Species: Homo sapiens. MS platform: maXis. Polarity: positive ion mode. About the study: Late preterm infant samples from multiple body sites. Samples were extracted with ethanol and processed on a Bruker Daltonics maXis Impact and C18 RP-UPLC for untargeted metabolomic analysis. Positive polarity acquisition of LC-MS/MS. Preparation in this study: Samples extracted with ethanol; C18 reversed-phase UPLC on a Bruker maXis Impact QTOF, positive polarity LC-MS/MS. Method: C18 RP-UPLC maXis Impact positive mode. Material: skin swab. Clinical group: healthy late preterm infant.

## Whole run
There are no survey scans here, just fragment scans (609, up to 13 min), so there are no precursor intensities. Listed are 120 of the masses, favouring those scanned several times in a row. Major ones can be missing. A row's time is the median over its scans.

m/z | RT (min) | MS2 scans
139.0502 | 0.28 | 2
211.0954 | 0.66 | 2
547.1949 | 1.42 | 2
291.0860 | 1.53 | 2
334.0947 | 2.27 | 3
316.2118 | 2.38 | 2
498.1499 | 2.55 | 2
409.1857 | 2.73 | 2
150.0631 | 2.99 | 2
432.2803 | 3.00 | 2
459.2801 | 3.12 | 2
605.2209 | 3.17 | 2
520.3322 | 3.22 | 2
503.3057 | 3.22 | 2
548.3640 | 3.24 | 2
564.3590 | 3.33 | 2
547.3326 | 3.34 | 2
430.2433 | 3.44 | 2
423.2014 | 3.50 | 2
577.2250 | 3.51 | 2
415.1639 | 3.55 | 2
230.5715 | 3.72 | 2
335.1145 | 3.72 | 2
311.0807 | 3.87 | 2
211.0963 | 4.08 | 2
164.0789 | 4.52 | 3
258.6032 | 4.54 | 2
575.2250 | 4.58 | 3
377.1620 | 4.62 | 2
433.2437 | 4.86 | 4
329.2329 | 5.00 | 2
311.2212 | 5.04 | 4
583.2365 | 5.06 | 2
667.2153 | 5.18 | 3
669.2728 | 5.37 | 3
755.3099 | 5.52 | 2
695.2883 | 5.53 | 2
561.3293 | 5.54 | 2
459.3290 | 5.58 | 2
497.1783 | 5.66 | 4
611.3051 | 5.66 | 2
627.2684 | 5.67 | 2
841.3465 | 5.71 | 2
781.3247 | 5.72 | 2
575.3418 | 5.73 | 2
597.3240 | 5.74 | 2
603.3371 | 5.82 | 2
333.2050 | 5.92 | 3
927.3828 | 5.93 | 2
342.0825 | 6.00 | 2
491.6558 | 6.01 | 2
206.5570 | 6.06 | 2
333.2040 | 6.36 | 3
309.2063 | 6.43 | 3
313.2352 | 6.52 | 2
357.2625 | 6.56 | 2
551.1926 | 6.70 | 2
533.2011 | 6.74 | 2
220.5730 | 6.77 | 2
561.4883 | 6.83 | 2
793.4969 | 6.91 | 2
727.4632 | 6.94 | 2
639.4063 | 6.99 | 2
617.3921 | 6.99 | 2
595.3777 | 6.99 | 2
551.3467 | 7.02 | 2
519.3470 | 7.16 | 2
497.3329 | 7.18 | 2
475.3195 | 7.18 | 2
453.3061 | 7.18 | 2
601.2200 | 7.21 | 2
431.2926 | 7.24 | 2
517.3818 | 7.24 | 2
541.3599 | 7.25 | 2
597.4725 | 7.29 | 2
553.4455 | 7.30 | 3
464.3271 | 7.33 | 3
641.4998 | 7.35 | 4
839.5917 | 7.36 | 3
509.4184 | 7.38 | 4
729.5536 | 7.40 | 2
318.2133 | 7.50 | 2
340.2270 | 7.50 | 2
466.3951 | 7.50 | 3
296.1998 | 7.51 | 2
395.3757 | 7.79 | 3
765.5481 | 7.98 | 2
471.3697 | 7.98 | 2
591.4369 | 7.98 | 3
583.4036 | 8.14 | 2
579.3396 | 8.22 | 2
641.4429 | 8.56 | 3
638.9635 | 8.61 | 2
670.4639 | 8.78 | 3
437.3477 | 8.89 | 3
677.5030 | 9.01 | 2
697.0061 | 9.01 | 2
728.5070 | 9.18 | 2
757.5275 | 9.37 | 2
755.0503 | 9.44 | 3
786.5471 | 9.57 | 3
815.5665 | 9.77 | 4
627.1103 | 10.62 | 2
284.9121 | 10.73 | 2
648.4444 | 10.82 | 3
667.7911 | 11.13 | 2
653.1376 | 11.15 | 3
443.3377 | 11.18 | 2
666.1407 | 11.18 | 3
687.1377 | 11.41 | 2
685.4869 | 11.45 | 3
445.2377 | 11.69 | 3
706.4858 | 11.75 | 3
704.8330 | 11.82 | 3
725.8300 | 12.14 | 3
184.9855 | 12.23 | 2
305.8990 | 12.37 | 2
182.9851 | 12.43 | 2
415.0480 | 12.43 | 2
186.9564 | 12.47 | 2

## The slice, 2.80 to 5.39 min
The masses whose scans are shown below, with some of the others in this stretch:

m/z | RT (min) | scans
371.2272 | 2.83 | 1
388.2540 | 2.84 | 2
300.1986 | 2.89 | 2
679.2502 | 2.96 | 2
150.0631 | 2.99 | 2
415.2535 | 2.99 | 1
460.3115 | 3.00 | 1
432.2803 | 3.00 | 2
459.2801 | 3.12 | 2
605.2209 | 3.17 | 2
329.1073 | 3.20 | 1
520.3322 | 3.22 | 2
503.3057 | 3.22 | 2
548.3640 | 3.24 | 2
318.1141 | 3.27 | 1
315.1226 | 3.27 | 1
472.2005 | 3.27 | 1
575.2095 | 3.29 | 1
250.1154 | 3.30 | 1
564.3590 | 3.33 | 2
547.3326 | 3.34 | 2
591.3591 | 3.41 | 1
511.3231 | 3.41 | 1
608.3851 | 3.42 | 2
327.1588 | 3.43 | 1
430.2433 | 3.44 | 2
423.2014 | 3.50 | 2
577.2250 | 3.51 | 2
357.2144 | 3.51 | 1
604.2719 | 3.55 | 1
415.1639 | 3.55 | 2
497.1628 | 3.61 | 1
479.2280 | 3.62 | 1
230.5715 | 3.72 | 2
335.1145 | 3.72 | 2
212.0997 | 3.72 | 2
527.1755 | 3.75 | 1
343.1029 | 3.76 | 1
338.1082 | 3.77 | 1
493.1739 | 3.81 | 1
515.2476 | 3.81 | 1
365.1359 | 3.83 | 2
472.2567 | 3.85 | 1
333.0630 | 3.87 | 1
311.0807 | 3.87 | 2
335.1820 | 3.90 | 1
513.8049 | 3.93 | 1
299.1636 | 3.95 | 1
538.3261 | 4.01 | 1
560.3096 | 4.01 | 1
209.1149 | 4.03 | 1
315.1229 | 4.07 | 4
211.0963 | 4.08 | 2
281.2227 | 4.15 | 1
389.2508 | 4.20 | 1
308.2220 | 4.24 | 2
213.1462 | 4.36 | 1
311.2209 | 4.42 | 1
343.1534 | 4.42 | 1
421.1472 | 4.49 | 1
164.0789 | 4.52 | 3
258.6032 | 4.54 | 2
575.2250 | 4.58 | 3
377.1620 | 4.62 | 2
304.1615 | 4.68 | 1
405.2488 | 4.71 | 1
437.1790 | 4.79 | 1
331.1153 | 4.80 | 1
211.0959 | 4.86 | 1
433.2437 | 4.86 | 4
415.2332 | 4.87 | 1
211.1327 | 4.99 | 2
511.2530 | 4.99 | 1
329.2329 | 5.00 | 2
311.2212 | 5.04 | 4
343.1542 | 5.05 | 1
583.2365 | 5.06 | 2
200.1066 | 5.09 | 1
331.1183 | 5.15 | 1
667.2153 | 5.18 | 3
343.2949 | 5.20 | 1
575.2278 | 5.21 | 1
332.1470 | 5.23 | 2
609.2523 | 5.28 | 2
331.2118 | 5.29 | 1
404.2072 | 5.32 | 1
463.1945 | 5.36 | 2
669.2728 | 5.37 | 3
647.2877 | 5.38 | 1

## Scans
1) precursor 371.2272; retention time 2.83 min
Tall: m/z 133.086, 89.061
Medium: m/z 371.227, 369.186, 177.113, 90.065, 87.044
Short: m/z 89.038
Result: C16H34O9, seen as [M+H]+; assigned to Octaethylene glycol, OCCOCCOCCOCCOCCOCCOCCOCCO. Likely class: Organooxygen compounds.
Ranked candidates for C16H34O9 [M+H]+: Octaethylene glycol, OCCOCCOCCOCCOCCOCCOCCOCCO: 0.92; none of these: 0.08
Annotated peaks: 87.044 = C4H7O2+; 89.038 = C7H5+; 89.061 = C4H9O2+; 133.086 = C6H13O3+; 177.113 = C8H17O4+; 371.227 = precursor

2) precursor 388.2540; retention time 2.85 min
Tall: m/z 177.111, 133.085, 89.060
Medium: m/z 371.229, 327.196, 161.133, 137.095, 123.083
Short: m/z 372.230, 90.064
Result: Comes out with scan 1, and together they fit one molecule, C16H34O9, as [M+H]+ there and [M+NH4]+ here. Likely Octaethylene glycol, OCCOCCOCCOCCOCCOCCOCCOCCO (C16H34O9, [M+NH4]+).
Ranked candidates for C16H34O9 [M+NH4]+: Octaethylene glycol, OCCOCCOCCOCCOCCOCCOCCOCCO: 0.88; none of these: 0.12
Annotated peaks: 89.060 = C4H9O2+; 133.085 = C6H13O3+; 137.095 = C9H13O+; 161.133 = C12H17+; 177.111 = C8H17O4+; 371.229 = C16H35O9+

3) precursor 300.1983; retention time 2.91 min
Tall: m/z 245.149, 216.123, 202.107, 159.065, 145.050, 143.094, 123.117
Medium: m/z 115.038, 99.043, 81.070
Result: No confident match or formula.

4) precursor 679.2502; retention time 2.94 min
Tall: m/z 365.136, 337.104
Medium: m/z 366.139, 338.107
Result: Formula candidates: C29H43O18+, score 0.10.

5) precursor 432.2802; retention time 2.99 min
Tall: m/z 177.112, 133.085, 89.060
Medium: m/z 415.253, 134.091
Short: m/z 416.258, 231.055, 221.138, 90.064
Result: Likely Nonaethylene glycol, OCCOCCOCCOCCOCCOCCOCCOCCOCCO (C18H38O10, [M+NH4]+). Likely class: Organooxygen compounds.
Ranked candidates for C18H38O10 [M+NH4]+: Nonaethylene glycol, OCCOCCOCCOCCOCCOCCOCCOCCOCCO: 0.87; none of these: 0.13
Annotated peaks: 89.060 = C4H9O2+; 133.085 = C6H13O3+; 177.112 = C8H17O4+; 221.138 = C10H21O5+; 415.253 = C18H39O10+

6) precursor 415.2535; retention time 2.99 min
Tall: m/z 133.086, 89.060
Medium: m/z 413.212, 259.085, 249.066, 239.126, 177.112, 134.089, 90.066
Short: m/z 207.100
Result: Elutes with scan 5, and the two masses fit one molecule, C18H38O10, as [M+NH4]+ there and [M+H]+ here. Likely Nonaethylene glycol, OCCOCCOCCOCCOCCOCCOCCOCCOCCO (C18H38O10, [M+H]+). Likely class: Organooxygen compounds.
Ranked candidates for C18H38O10 [M+H]+: Nonaethylene glycol, OCCOCCOCCOCCOCCOCCOCCOCCOCCO: 0.78; none of these: 0.22
Annotated peaks: 89.060 = C4H9O2+; 133.086 = C6H13O3+; 177.112 = C8H17O4+; 207.100 = C12H15O3+

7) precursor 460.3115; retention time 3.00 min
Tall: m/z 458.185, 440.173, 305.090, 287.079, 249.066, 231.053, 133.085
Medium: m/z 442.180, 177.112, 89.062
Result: Tentative composition C20H46NO10+. A better scan would help confirm this. Much of the strong signal is not assigned to this ion.

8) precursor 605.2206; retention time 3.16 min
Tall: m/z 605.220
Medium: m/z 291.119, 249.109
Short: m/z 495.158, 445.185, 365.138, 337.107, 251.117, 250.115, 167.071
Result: C28H38NaO13+; most likely C28H38O13 as [M+Na]+. No structure assigned. A better scan would help confirm this.
Annotated peaks: 167.071 = C9H11O3+; 605.220 = precursor

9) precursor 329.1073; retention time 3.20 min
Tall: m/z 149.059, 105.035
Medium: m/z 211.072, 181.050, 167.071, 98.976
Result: Formula candidates: C16H17N4O2S+, score 0.62. If right, neutral C16H16N4O2S, [M+H]+. Assuming C16H17N4O2S+: peaks explained: 149.059 C9H9O2+, 105.035 C7H5O+.

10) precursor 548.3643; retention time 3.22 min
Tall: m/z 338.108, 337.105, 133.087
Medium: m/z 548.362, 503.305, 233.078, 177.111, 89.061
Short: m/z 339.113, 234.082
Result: Ion formula C24H54NO12+; adduct and structure open. A better scan would help confirm this. Much of the strong signal is not assigned to this ion.

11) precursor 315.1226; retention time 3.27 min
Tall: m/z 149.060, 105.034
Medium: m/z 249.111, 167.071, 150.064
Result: [M+H]+ of C18H18O5; best candidate, uncertain: Diethylene glycol dibenzoate, O=C(OCCOCCOC(=O)c1ccccc1)c1ccccc1.
Ranked candidates for C18H18O5 [M+H]+: Diethylene glycol dibenzoate, O=C(OCCOCCOC(=O)c1ccccc1)c1ccccc1: 0.55; none of these: 0.45
Annotated peaks: 105.034 = C7H5O+; 149.060 = C9H9O2+; 167.071 = C9H11O3+; 249.111 = C14H17O4+

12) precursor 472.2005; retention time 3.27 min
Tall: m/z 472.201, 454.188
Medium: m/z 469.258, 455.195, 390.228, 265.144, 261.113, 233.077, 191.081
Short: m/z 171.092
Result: Precursor loses H2O to 454.188.

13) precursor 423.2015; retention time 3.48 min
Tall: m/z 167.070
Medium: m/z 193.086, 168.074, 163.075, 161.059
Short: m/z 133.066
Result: [M+H]+ of C22H30O8; best candidate, uncertain: 5,5'-Dimethoxysecoisolariciresinol, COc1cc(CC(CO)C(CO)Cc2cc(OC)c(O)c(OC)c2)cc(OC)c1O. Likely class: Dibenzylbutane lignans.
Ranked candidates for C22H30O8 [M+H]+: 5,5'-Dimethoxysecoisolariciresinol, COc1cc(CC(CO)C(CO)Cc2cc(OC)c(O)c(OC)c2)cc(OC)c1O: 0.55; COc1cc(CC(O)C(O)CC(O)CCc2cc(OC)c(O)c(OC)c2)ccc1O: 0.04; none of these: 0.41
Annotated peaks: 133.066 = C9H9O+; 161.059 = C10H9O2+; 163.075 = C10H11O2+; 167.070 = C9H11O3+; 193.086 = C11H13O3+

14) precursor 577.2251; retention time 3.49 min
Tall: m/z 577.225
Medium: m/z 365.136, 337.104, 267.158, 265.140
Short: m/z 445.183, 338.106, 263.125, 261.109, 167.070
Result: [M+Na]+ of C27H38O12; a weak lead is Ssioriside, COc1cc(CC(CO)C(COC2OCC(O)C(O)C2O)Cc2cc(OC)c(O)c(OC)c2)cc(OC)c1O or something close to it. Another ion of the same compound would help confirm this.
Annotated peaks: 167.070 = C9H11O3+; 265.140 = C13H22NaO4+; 337.104 = C18H18NaO5+; 365.136 = C20H22NaO5+; 445.183 = C22H30NaO8+; 577.225 = precursor

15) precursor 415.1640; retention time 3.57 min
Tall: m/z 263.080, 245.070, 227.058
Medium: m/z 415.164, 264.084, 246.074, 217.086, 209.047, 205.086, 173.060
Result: Tentative composition C19H27O10+. Possibly formed in the source. Much of the strong signal is not assigned to this ion.

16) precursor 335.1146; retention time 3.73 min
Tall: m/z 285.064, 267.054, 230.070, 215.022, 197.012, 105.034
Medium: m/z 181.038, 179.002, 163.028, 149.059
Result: Likely metal adduct ion.

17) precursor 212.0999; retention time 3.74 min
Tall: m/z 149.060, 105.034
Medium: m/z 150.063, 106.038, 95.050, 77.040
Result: Likely 2-(2-Hydroxyethoxy)ethyl benzoate, O=C(OCCOCCO)c1ccccc1 (C11H14O4, [M+H]+). The selected precursor is its M+1 isotope peak.

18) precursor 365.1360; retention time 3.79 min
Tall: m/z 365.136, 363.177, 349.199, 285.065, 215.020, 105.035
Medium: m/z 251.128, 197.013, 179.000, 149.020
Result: Tentative composition C20H22NaO5+. A better scan would help confirm this.

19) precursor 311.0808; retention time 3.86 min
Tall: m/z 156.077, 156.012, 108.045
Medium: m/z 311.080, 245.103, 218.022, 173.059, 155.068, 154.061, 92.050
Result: Likely Sulfadimethoxine, COc1cc(NS(=O)(=O)c2ccc(N)cc2)nc(OC)n1 (C12H14N4O4S, [M+H]+). Likely class: Benzene and substituted derivatives.
Ranked candidates for C12H14N4O4S [M+H]+: Sulfadimethoxine, COc1cc(NS(=O)(=O)c2ccc(N)cc2)nc(OC)n1: 0.79; sulphamoprine, COc1cc(OC)nc(NS(=O)(=O)c2ccc(N)cc2)n1: 0.09; Sulfadoxine, COc1ncnc(NS(=O)(=O)c2ccc(N)cc2)c1OC: 0.05; none of these: 0.07
Annotated peaks: 92.050 = C6H6N+; 108.045 = C6H6NO+; 154.061 = C6H8N3O2+; 156.012 = C6H6NO2S+; 156.077 = C6H10N3O2+; 218.022 = C6H8N3O4S+; 245.103 = C12H13N4O2+; 311.080 = precursor

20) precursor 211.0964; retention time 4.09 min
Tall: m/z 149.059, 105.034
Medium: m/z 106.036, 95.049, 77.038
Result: Likely 2-(2-Hydroxyethoxy)ethyl benzoate, O=C(OCCOCCO)c1ccccc1 (C11H14O4, [M+H]+). Likely class: Benzene and substituted derivatives.
Ranked candidates for C11H14O4 [M+H]+: 2-(2-Hydroxyethoxy)ethyl benzoate, O=C(OCCOCCO)c1ccccc1: 0.75; none of these: 0.25
Annotated peaks: 77.038 = C6H5+ phenyl; 95.049 = C6H7O+; 105.034 = C7H5O+ benzoyl; 149.059 = C9H9O2+

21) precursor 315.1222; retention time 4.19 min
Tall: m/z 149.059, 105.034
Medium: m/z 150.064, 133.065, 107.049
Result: Likely Diethylene glycol dibenzoate, O=C(OCCOCCOC(=O)c1ccccc1)c1ccccc1 (C18H18O5, [M+H]+). Likely class: Benzene and substituted derivatives. A better scan would help confirm this.
Ranked candidates for C18H18O5 [M+H]+: Diethylene glycol dibenzoate, O=C(OCCOCCOC(=O)c1ccccc1)c1ccccc1: 0.84; none of these: 0.16
Annotated peaks: 105.034 = C7H5O+ benzoyl; 107.049 = C7H7O+; 133.065 = C9H9O+; 149.059 = C9H9O2+

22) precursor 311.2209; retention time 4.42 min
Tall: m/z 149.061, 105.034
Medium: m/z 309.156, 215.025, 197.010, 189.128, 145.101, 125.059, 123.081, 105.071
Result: C18H31O4+; most likely C18H30O4 as [M+H]+. No structure assigned.
Annotated peaks: 105.034 = C7H5O+; 105.071 = C8H9+; 123.081 = C8H11O+; 125.059 = C7H9O2+; 145.101 = C11H13+; 149.061 = C9H9O2+

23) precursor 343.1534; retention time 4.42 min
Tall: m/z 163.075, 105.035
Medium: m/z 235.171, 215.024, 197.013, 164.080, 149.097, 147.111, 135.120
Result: [M+H]+ of C20H22O5; best candidate, uncertain: Di(propylene glycol) dibenzoate, CC(COCC(C)OC(=O)c1ccccc1)OC(=O)c1ccccc1. Likely class: Benzene and substituted derivatives.
Ranked candidates for C20H22O5 [M+H]+: Di(propylene glycol) dibenzoate, CC(COCC(C)OC(=O)c1ccccc1)OC(=O)c1ccccc1: 0.60; 2-(2-benzoyloxypropoxy)propyl benzoate, CC(COC(=O)c1ccccc1)OCC(C)OC(=O)c1ccccc1: 0.11; 3-(3-benzoyloxypropoxy)propyl benzoate, O=C(OCCCOCCCOC(=O)c1ccccc1)c1ccccc1: 0.10; 2-(1-benzoyloxypropan-2-yloxy)propyl benzoate, CC(COC(=O)c1ccccc1)OC(C)COC(=O)c1ccccc1: 0.09; none of these: 0.10
Annotated peaks: 105.035 = C7H5O+; 149.097 = C10H13O+; 163.075 = C10H11O2+

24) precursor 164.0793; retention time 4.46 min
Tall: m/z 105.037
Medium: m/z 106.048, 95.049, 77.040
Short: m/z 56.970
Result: Ion formula C10H11O2+; adduct and structure open. The selected precursor is its M+1 isotope peak.

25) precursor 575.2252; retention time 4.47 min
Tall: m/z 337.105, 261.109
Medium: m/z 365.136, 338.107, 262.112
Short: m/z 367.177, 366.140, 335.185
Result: Tentative composition C31H36NaO9+.

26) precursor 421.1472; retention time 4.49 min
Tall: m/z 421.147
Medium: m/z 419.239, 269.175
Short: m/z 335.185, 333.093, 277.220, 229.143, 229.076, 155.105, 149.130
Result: Tentative composition C19H26NaO9+. A better scan would help confirm this.

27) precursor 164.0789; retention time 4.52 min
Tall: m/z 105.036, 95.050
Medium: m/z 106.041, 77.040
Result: Ion formula C10H11O2+; adduct and structure open. The selected precursor is its M+1 isotope peak.

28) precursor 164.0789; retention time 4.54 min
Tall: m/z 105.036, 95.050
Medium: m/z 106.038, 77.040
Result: Ion formula C10H11O2+; adduct and structure open. The selected precursor is its M+1 isotope peak.

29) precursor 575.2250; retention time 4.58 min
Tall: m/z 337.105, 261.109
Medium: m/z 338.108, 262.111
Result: Tentative composition C31H36NaO9+.
Annotated peaks: 261.109 = C13H18NaO4+

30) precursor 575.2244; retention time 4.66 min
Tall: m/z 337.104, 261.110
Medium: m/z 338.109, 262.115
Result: Tentative composition C31H36NaO9+.

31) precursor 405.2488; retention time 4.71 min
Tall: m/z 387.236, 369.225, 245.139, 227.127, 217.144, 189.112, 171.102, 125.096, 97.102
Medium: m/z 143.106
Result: Tentative composition C20H37O8+.
Annotated peaks: 97.102 = C7H13+; 125.096 = C8H13O+; 143.106 = C8H15O2+; 171.102 = C9H15O3+; 189.112 = C9H17O4+; 217.144 = C11H21O4+; 227.127 = C12H19O4+; 245.139 = C12H21O5+; 369.225 = C20H33O6+; 387.236 = C20H35O7+

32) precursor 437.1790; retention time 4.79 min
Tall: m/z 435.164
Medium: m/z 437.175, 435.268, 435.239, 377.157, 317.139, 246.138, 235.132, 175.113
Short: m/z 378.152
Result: C20H30NaO9+; most likely C20H30O9 as [M+Na]+. No structure assigned.

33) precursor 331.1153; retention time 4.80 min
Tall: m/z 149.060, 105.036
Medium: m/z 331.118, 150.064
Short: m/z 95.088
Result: C16H20NaO6+; most likely C16H20O6 as [M+Na]+. No structure assigned.
Ranked candidates for C16H20O6 [M+Na]+: 2-[2-(2-prop-2-enoyloxyethoxy)ethoxy]ethyl benzoate, C=CC(=O)OCCOCCOCCOC(=O)c1ccccc1: 0.09; CCOC(=O)CC1(C2(c3ccccc3)OCCO2)OCCO1: 0.08; none of these: 0.83
Annotated peaks: 149.060 = C9H9O2+; 331.118 = precursor

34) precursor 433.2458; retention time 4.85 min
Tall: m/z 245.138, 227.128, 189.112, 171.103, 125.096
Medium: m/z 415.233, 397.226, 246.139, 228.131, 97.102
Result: Reads as magnesium adduct ion (MgC18H39N3O5S+).

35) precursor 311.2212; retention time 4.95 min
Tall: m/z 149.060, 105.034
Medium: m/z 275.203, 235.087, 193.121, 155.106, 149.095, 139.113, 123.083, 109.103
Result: C18H31O4+; most likely C18H30O4 as [M+H]+. No structure assigned.
Annotated peaks: 105.034 = C7H5O+; 109.103 = C8H13+; 139.113 = C9H15O+; 149.060 = C9H9O2+; 149.095 = C10H13O+; 155.106 = C9H15O2+; 193.121 = C12H17O2+; 275.203 = C18H27O2+

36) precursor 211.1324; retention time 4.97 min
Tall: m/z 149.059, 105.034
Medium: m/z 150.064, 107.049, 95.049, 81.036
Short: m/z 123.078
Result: C12H19O3+; most likely C12H18O3 as [M+H]+. No structure assigned.
Annotated peaks: 95.049 = C6H7O+; 105.034 = C7H5O+; 107.049 = C7H7O+; 149.059 = C9H9O2+

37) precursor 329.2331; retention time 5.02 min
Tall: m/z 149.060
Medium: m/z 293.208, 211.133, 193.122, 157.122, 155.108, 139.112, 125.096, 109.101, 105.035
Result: Tentatively the lipid FA 18:2;O3 (C18H32O5, [M+H]+).
Annotated peaks: 105.035 = C7H5O+; 109.101 = C8H13+; 125.096 = C8H13O+; 139.112 = C9H15O+; 149.060 = C9H9O2+; 155.108 = C9H15O2+; 157.122 = C9H17O2+; 211.133 = C12H19O3+; 293.208 = C18H29O3+

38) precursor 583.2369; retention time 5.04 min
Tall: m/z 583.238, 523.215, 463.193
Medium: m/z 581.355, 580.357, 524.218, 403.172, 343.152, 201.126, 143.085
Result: C26H40NaO13+; most likely C26H40O13 as [M+Na]+. No structure assigned.
Annotated peaks: 343.152 = C18H24NaO5+; 403.172 = C20H28NaO7+; 523.215 = C24H36NaO11+; 583.238 = precursor

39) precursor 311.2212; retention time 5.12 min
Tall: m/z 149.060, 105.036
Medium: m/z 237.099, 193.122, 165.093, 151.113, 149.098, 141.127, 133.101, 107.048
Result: Ion formula C18H31O4+; adduct and structure open. A better scan would help confirm this.
Annotated peaks: 107.048 = C7H7O+; 133.101 = C10H13+; 141.127 = C9H17O+; 149.060 = C9H9O2+; 149.098 = C10H13O+; 151.113 = C10H15O+; 193.122 = C12H17O2+

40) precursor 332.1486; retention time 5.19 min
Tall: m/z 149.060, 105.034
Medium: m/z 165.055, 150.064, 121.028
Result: Likely Diethylene glycol dibenzoate, O=C(OCCOCCOC(=O)c1ccccc1)c1ccccc1 (C18H18O5, [M+NH4]+). Likely class: Benzene and substituted derivatives. A better scan would help confirm this.
Ranked candidates for C18H18O5 [M+NH4]+: Diethylene glycol dibenzoate, O=C(OCCOCCOC(=O)c1ccccc1)c1ccccc1: 0.85; none of these: 0.15
Annotated peaks: 105.034 = C7H5O+ benzoyl; 121.028 = C7H5O2+; 149.060 = C9H9O2+; 165.055 = C9H9O3+

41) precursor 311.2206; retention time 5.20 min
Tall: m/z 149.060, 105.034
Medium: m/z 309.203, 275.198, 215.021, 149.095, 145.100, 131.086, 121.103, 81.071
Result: Tentative composition C18H31O4+.
Annotated peaks: 81.071 = C6H9+; 105.034 = C7H5O+; 131.086 = C10H11+; 145.100 = C11H13+; 149.060 = C9H9O2+; 149.095 = C10H13O+; 275.198 = C18H27O2+

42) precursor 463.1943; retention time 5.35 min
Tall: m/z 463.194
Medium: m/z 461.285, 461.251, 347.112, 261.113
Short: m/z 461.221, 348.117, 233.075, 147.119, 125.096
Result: Tentative composition C22H32NaO9+.
Annotated peaks: 125.096 = C8H13O+; 261.113 = C15H17O4+; 347.112 = C16H20NaO7+; 463.194 = precursor

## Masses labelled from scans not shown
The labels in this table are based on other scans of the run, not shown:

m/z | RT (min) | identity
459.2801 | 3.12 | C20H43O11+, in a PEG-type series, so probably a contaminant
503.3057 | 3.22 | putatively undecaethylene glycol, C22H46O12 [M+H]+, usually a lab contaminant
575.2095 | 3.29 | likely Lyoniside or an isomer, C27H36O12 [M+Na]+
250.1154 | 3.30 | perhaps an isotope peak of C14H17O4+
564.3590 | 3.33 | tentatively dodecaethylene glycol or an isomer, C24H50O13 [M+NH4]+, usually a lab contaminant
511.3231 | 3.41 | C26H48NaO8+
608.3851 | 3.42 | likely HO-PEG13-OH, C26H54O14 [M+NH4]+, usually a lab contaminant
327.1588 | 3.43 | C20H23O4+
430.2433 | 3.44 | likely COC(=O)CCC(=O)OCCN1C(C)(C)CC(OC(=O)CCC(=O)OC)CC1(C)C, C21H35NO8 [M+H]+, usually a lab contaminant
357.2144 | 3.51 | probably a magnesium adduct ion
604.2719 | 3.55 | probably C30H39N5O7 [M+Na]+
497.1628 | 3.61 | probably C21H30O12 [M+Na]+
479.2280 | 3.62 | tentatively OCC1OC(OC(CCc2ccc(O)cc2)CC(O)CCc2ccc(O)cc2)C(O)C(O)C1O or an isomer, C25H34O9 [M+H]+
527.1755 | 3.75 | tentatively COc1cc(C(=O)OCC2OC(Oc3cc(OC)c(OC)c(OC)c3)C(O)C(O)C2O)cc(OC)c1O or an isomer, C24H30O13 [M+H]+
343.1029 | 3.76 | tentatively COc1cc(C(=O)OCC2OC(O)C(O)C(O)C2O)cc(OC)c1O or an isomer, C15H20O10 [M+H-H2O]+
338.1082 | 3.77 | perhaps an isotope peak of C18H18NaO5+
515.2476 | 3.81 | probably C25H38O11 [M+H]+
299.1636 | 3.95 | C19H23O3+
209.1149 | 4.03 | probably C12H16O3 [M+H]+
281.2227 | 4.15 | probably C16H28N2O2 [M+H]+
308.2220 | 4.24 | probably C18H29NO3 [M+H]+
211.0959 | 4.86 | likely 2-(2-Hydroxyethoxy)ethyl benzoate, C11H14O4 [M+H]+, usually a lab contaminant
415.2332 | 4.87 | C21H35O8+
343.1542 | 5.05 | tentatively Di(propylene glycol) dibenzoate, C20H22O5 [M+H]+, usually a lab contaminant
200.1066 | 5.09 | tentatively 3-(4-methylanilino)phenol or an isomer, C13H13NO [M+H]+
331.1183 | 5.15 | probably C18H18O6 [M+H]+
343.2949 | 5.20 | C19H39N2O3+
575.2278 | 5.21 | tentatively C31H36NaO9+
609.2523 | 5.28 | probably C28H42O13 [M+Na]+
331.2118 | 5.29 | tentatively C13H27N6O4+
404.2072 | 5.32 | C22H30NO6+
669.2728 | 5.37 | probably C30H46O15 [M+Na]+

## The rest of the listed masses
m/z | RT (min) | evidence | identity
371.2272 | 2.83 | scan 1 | Octaethylene glycol, C16H34O9 [M+H]+, usually a lab contaminant
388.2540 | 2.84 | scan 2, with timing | probably [M+NH4]+ of the molecule that gives 371.2272 (Octaethylene glycol), usually a lab contaminant
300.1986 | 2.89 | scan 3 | unlabelled
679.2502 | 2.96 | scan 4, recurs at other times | unlabelled (perhaps background, or a peak's tail)
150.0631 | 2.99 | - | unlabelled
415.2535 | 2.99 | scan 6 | likely Nonaethylene glycol, C18H38O10 [M+H]+, usually a lab contaminant
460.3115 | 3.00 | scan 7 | tentatively C20H46NO10+ (the spectrum may be mixed)
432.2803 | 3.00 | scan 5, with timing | probably [M+NH4]+ of the molecule that gives 415.2535 (likely Nonaethylene glycol), usually a lab contaminant
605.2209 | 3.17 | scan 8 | probably C28H38O13 [M+Na]+
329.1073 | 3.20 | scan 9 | unlabelled
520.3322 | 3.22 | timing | probably [M+NH4]+ of the molecule that gives 503.3057 (putatively undecaethylene glycol), usually a lab contaminant
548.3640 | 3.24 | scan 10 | probably C24H54NO12+ (the spectrum may be mixed)
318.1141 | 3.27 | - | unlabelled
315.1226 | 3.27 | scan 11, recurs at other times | tentatively Diethylene glycol dibenzoate, C18H18O5 [M+H]+, usually a lab contaminant (perhaps background, or a peak's tail)
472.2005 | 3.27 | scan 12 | unlabelled
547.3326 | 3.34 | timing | probably [M+H]+ of the molecule that gives 564.3590 (tentatively dodecaethylene glycol or an isomer), usually a lab contaminant
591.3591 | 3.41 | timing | probably [M+H]+ of the molecule that gives 608.3851 (likely HO-PEG13-OH), usually a lab contaminant
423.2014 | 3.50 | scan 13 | tentatively 5,5'-Dimethoxysecoisolariciresinol, C22H30O8 [M+H]+
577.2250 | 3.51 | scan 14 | tentatively Ssioriside or an isomer, C27H38O12 [M+Na]+
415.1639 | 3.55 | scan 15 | tentatively C19H27O10+ (the spectrum may be mixed)
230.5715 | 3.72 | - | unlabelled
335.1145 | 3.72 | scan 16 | probably a metal adduct ion
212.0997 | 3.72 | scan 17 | perhaps an isotope peak of C11H15O4+
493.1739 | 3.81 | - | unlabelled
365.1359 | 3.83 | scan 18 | tentatively C20H22NaO5+
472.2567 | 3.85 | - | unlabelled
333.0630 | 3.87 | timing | probably [M+Na]+ of the molecule that gives 311.0807 (likely Sulfadimethoxine), often an added standard
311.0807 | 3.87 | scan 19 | likely Sulfadimethoxine, C12H14N4O4S [M+H]+, often an added standard
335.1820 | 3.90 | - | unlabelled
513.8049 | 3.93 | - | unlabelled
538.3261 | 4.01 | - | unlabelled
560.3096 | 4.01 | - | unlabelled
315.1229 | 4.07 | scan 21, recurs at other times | likely Diethylene glycol dibenzoate, C18H18O5 [M+H]+, usually a lab contaminant (perhaps background, or a peak's tail)
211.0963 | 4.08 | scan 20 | likely 2-(2-Hydroxyethoxy)ethyl benzoate, C11H14O4 [M+H]+, usually a lab contaminant
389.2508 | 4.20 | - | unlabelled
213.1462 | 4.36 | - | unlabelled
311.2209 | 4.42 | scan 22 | probably C18H30O4 [M+H]+
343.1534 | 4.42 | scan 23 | tentatively Di(propylene glycol) dibenzoate, C20H22O5 [M+H]+, usually a lab contaminant
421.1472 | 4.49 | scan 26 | tentatively C19H26NaO9+
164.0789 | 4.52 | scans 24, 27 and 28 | perhaps an isotope peak of C10H11O2+
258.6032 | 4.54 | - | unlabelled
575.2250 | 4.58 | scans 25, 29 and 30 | tentatively C31H36NaO9+
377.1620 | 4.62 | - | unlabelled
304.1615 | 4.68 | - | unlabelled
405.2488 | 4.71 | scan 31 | tentatively C20H37O8+
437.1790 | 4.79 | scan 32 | probably C20H30O9 [M+Na]+
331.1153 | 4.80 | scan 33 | probably C16H20O6 [M+Na]+
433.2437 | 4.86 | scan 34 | probably a magnesium adduct ion
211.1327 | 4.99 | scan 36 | probably C12H18O3 [M+H]+
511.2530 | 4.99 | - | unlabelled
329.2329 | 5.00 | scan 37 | tentatively FA 18:2;O3, C18H32O5 [M+H]+
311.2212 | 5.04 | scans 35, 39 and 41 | probably C18H30O4 [M+H]+
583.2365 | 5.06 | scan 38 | probably C26H40O13 [M+Na]+
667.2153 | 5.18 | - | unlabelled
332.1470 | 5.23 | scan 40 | likely Diethylene glycol dibenzoate, C18H18O5 [M+NH4]+, usually a lab contaminant
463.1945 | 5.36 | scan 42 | tentatively C22H32NaO9+
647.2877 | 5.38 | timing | probably [M+H]+ of the molecule that gives 669.2728 (C30H46O15)

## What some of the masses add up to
- At 2.83 min, 2 masses probably come from one molecule, Octaethylene glycol (C16H34O9), usually a lab contaminant: 371.2272 [M+H]+ and 388.2540 [M+NH4]+.
- At 2.99 min, 2 masses probably come from one molecule, likely Nonaethylene glycol (C18H38O10), usually a lab contaminant: 415.2535 [M+H]+ and 432.2803 [M+NH4]+.
- At 3.22 min, 2 masses probably come from one molecule, putatively undecaethylene glycol (C22H46O12), usually a lab contaminant: 503.3057 [M+H]+ and 520.3322 [M+NH4]+.
- At 3.33 min, 2 masses probably come from one molecule, tentatively dodecaethylene glycol or an isomer (C24H50O13), usually a lab contaminant: 564.3590 [M+NH4]+ and 547.3326 [M+H]+.
- At 3.42 min, 2 masses probably come from one molecule, likely HO-PEG13-OH (C26H54O14), usually a lab contaminant: 608.3851 [M+NH4]+ and 591.3591 [M+H]+.
- At 3.87 min, 2 masses probably come from one molecule, likely Sulfadimethoxine (C12H14N4O4S), often an added standard: 311.0807 [M+H]+ and 333.0630 [M+Na]+.
- At 5.37 min, 2 masses probably come from one molecule, C30H46O15: 669.2728 [M+Na]+ and 647.2877 [M+H]+.